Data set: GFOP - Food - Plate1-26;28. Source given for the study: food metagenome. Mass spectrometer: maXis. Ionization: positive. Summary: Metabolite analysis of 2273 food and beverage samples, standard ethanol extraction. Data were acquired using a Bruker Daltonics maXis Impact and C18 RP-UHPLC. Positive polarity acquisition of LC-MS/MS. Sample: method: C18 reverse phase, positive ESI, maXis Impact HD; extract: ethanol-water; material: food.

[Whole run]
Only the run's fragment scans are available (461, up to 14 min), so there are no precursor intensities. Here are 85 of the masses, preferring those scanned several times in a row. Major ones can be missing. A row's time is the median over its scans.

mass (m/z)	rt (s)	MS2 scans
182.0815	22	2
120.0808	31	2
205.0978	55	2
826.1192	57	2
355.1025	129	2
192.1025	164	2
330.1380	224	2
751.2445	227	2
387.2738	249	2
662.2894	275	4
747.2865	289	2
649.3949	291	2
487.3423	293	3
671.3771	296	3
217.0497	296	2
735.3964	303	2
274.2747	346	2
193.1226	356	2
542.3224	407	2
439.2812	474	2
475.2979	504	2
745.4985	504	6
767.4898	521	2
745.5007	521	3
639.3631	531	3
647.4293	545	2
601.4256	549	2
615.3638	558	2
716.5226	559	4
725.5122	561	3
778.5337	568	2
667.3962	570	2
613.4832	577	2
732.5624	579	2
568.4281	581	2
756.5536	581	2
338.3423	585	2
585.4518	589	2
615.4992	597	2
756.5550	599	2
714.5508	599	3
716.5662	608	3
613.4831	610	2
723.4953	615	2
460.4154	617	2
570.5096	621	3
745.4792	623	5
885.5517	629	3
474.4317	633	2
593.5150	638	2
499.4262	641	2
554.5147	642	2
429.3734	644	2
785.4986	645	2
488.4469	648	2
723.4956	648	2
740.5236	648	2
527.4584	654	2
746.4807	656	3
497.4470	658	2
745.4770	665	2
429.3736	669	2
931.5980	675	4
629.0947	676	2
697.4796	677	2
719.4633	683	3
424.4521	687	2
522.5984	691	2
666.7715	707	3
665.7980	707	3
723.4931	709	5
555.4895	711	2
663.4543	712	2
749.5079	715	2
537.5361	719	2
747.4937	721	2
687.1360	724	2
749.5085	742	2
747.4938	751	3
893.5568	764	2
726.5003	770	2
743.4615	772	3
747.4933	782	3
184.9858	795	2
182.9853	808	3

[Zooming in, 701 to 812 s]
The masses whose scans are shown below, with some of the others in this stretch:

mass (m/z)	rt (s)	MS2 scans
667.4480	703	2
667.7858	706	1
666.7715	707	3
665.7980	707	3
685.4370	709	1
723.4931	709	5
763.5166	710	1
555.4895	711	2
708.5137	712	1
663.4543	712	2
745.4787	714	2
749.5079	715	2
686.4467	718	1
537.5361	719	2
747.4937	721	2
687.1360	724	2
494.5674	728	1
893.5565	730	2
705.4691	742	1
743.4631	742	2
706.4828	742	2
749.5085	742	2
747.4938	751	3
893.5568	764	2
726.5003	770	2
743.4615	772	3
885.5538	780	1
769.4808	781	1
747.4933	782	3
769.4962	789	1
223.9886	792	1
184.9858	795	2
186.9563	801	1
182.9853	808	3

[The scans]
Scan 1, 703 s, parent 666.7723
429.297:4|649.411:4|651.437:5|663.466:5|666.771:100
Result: Reads as inorganic or metal-containing ion. This scan alone may not settle the call. Estimated probability 0.78.

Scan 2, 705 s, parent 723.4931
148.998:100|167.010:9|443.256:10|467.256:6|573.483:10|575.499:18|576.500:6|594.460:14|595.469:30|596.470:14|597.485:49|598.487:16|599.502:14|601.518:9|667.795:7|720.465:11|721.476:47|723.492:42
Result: Tentatively CCCCCC=CCC=CCCCCCCCC(=O)OCC(COP(=O)(O)OCC)OC(=O)CCCCCCCCCCCCCCC or a related isomer (C39H73O8P, [M+Na]+). Estimated probability 0.52. Class: Glycerophospholipids. This ion alone may not settle the call.
Peaks: 723.492 C39H73NaO8P+ (precursor); 601.518 C37H70NaO4+; 599.502 C37H68NaO4+; 575.499 C35H68NaO4+; 443.256 C23H40O6P+; 148.998 C2H7NaO4P+

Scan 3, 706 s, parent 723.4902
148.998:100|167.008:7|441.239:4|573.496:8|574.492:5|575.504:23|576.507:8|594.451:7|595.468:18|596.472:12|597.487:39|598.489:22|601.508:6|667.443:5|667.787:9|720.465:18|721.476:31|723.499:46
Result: Tentatively CCCCCC=CCC=CCCCCCCCC(=O)OCC(COP(=O)(O)OCC)OC(=O)CCCCCCCCCCCCCCC or a related isomer (C39H73O8P, [M+Na]+). Estimated probability 0.52.
Peaks: 723.499 C39H73NaO8P+ (precursor); 167.008 C2H9NaO5P+; 148.998 C2H7NaO4P+

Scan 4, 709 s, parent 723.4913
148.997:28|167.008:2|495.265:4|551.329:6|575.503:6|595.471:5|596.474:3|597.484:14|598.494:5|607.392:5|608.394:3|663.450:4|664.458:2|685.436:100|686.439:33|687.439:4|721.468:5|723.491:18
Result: Tentative composition C39H73NaO8P+. Much of the strong signal is not assigned to this ion.

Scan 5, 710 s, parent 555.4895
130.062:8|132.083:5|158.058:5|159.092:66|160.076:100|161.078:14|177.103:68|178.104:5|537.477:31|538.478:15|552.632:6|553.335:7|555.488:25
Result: Likely N-[2-(5-hydroxy-1H-indol-3-yl)ethyl]hexacosanamide, CCCCCCCCCCCCCCCCCCCCCCCCCC(=O)NCCc1c[nH]c2ccc(O)cc12 or a close isomer (C36H62N2O2, [M+H]+). Estimated probability 0.77. Class: Indoles and derivatives.
Peaks: 555.488 C36H63N2O2+ (precursor); 537.477 C36H61N2O+; 177.103 C10H13N2O+; 160.076 C10H10NO+; 159.092 C10H11N2+

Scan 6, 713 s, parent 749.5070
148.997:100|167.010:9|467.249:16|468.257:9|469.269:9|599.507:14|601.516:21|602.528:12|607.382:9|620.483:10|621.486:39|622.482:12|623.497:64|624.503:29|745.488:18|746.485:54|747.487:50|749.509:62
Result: C41H75NaO8P+; most likely C41H75O8P as [M+Na]+. No structure assigned.

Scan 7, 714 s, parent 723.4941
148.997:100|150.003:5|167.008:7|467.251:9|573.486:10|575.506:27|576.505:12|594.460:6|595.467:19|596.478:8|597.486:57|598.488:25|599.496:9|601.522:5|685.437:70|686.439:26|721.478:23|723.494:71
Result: Tentatively 1-palmitoyl-2-linoleoyl-glycero-3-phosphoethanol, CCCCCC=CCC=CCCCCCCCC(=O)OC(COC(=O)CCCCCCCCCCCCCCC)COP(=O)(O)OCC or a related isomer (C39H73O8P, [M+Na]+). Estimated probability 0.52. Class: Glycerophospholipids.
Peaks: 723.494 C39H73NaO8P+ (precursor); 575.506 C37H67O4+; 467.251 C23H41NaO6P+; 167.008 C2H9NaO5P+; 148.997 C2H7NaO4P+

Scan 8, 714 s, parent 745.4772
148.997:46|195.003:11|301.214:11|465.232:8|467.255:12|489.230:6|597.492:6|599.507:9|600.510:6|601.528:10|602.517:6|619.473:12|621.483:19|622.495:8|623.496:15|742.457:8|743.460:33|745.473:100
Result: Tentative composition C41H71NaO8P+. This ion alone may not settle the call. Estimated probability 0.71.
Peaks: 745.473 C41H71NaO8P+ (precursor); 622.495 C39H67NaO4+•; 621.483 C39H66NaO4+; 301.214 C18H30NaO2+; 195.003 C3H9NaO6P+; 148.997 C2H7NaO4P+

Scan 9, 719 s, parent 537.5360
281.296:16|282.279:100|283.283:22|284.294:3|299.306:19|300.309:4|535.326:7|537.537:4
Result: Tentatively N-[2-(hexadecanoylamino)ethyl]hexadecanamide, CCCCCCCCCCCCCCCC(=O)NCCNC(=O)CCCCCCCCCCCCCCC or a related isomer (C34H68N2O2, [M+H]+). Estimated probability 0.68.
Peaks: 537.537 C34H69N2O2+ (precursor); 299.306 C18H39N2O+; 282.279 C18H36NO+; 281.296 C18H37N2+

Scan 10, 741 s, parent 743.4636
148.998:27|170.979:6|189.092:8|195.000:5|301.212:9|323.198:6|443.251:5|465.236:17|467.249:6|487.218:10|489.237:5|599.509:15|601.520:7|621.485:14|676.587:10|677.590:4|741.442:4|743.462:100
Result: C41H69NaO8P+; most likely C41H69O8P as [M+Na]+. No structure assigned. This scan alone may not settle the call. Estimated probability 0.90.
Peaks: 743.462 C41H69NaO8P+ (precursor); 621.485 C39H66NaO4+; 601.520 C39H69O4+; 489.237 C25H39NaO6P+; 465.236 C23H39NaO6P+; 443.251 C21H41NaO6P+; 148.998 C2H7NaO4P+
Ranked candidates for C41H69O8P [M+Na]+: CCC=CCC=CCC=CCCCCCCCC(=O)OCC(COP(=O)(O)OCC)OC(=O)CCCCCCCC=CCC=CCC=CCC: 0.42; CCC=CCC=CCC=CCCCCCCCCCC(=O)OC(COC(=O)CCCCCC=CCC=CCC=CCC)COP(=O)(O)OCC: 0.09; not listed: 0.49

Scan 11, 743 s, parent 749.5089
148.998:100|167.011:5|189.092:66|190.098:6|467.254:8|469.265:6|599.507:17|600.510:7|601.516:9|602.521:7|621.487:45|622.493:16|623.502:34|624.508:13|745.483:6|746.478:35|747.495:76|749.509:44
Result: C41H75NaO8P+; most likely C41H75O8P as [M+Na]+. No structure assigned. Estimated probability 0.96. Class: Glycerophospholipids.
Peaks: 749.509 C41H75NaO8P+ (precursor); 599.507 C39H67O4+; 189.092 C12H13O2+; 148.998 C2H7NaO4P+

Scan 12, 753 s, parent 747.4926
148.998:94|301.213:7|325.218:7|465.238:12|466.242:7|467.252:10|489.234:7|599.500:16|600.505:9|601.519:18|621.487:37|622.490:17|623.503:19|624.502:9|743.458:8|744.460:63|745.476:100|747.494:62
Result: Ion formula C41H73NaO8P+; adduct and structure open. Estimated probability 0.96.
Peaks: 747.494 C41H73NaO8P+ (precursor); 623.503 C39H68NaO4+; 599.500 C37H68NaO4+; 467.252 C23H41NaO6P+; 325.218 C22H29O2+; 301.213 C18H30NaO2+; 148.998 C2H7NaO4P+

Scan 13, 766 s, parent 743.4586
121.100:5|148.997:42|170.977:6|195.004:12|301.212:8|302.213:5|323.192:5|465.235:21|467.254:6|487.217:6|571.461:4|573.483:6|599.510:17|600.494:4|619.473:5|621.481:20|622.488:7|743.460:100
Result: C41H69NaO8P+; most likely C41H69O8P as [M+Na]+. No structure assigned. This scan alone may not settle the call. Estimated probability 0.80.
Peaks: 743.460 C41H69NaO8P+ (precursor); 573.483 C35H66NaO4+; 195.004 C3H9NaO6P+; 148.997 C2H7NaO4P+; 121.100 C9H13+
Ranked candidates for C41H69O8P [M+Na]+: CCC=CCC=CCC=CCCCCCCCC(=O)OCC(COP(=O)(O)OCC)OC(=O)CCCCCCCC=CCC=CCC=CCC: 0.37; CCC=CCC=CCC=CCCCCCCCCCC(=O)OC(COC(=O)CCCCCC=CCC=CCC=CCC)COP(=O)(O)OCC: 0.08; not listed: 0.55

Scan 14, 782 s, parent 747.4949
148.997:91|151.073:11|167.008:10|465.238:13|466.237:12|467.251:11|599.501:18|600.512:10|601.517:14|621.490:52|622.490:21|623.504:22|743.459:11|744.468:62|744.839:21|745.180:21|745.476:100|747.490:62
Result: Ion formula C41H73NaO8P+; adduct and structure open.

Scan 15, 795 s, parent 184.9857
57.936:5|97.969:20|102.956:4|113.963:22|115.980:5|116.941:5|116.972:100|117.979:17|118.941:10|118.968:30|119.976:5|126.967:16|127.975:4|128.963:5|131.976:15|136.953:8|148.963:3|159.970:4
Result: Reads as inorganic or metal-containing ion. Estimated probability 0.80.

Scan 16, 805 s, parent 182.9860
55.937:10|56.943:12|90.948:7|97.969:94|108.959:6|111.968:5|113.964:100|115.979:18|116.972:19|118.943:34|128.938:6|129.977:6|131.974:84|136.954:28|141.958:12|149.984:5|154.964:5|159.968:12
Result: Reads as inorganic or metal-containing ion. Estimated probability 0.80.

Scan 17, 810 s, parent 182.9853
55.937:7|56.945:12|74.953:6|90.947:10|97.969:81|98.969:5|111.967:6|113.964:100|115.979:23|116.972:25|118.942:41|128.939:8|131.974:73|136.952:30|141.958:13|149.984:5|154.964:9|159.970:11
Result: Reads as inorganic or metal-containing ion. Estimated probability 0.80.

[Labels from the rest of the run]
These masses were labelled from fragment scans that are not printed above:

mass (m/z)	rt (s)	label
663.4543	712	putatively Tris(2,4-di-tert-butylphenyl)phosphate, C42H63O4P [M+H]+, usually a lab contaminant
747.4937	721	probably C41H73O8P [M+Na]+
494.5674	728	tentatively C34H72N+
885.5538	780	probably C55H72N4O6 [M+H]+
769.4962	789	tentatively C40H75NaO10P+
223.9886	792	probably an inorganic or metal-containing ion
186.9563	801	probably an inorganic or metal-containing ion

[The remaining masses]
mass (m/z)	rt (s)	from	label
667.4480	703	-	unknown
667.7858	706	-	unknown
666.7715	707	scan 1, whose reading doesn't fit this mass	unknown
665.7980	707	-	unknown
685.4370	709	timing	probably [M+Na]+ of the molecule that gives 663.4543 (putatively Tris(2,4-di-tert-butylphenyl)phosphate), usually a lab contaminant
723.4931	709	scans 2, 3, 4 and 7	tentatively CCCCCC=CCC=CCCCCCCCC(=O)OCC(COP(=O)(O)OCC)OC(=O)CCCCCCCCCCCCCCC or an isomer, C39H73O8P [M+Na]+
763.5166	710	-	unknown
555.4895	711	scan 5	likely N-[2-(5-hydroxy-1H-indol-3-yl)ethyl]hexacosanamide or an isomer, C36H62N2O2 [M+H]+
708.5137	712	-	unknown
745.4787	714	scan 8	tentatively C41H71NaO8P+
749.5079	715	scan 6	probably C41H75O8P [M+Na]+
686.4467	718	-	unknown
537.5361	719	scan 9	tentatively N-[2-(hexadecanoylamino)ethyl]hexadecanamide or an isomer, C34H68N2O2 [M+H]+, usually a lab contaminant
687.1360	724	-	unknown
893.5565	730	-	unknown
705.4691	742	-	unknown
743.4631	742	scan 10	probably C41H69O8P [M+Na]+
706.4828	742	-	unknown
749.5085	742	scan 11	probably C41H75O8P [M+Na]+
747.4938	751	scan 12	C41H73NaO8P+
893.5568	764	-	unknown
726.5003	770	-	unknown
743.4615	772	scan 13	probably C41H69O8P [M+Na]+
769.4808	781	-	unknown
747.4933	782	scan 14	probably C41H73NaO8P+
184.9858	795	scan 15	probably an inorganic or metal-containing ion
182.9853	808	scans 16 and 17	probably an inorganic or metal-containing ion

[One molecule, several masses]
- At 712 s, 2 masses probably come from one molecule, putatively Tris(2,4-di-tert-butylphenyl)phosphate (C42H63O4P), usually a lab contaminant: 663.4543 [M+H]+ and 685.4370 [M+Na]+.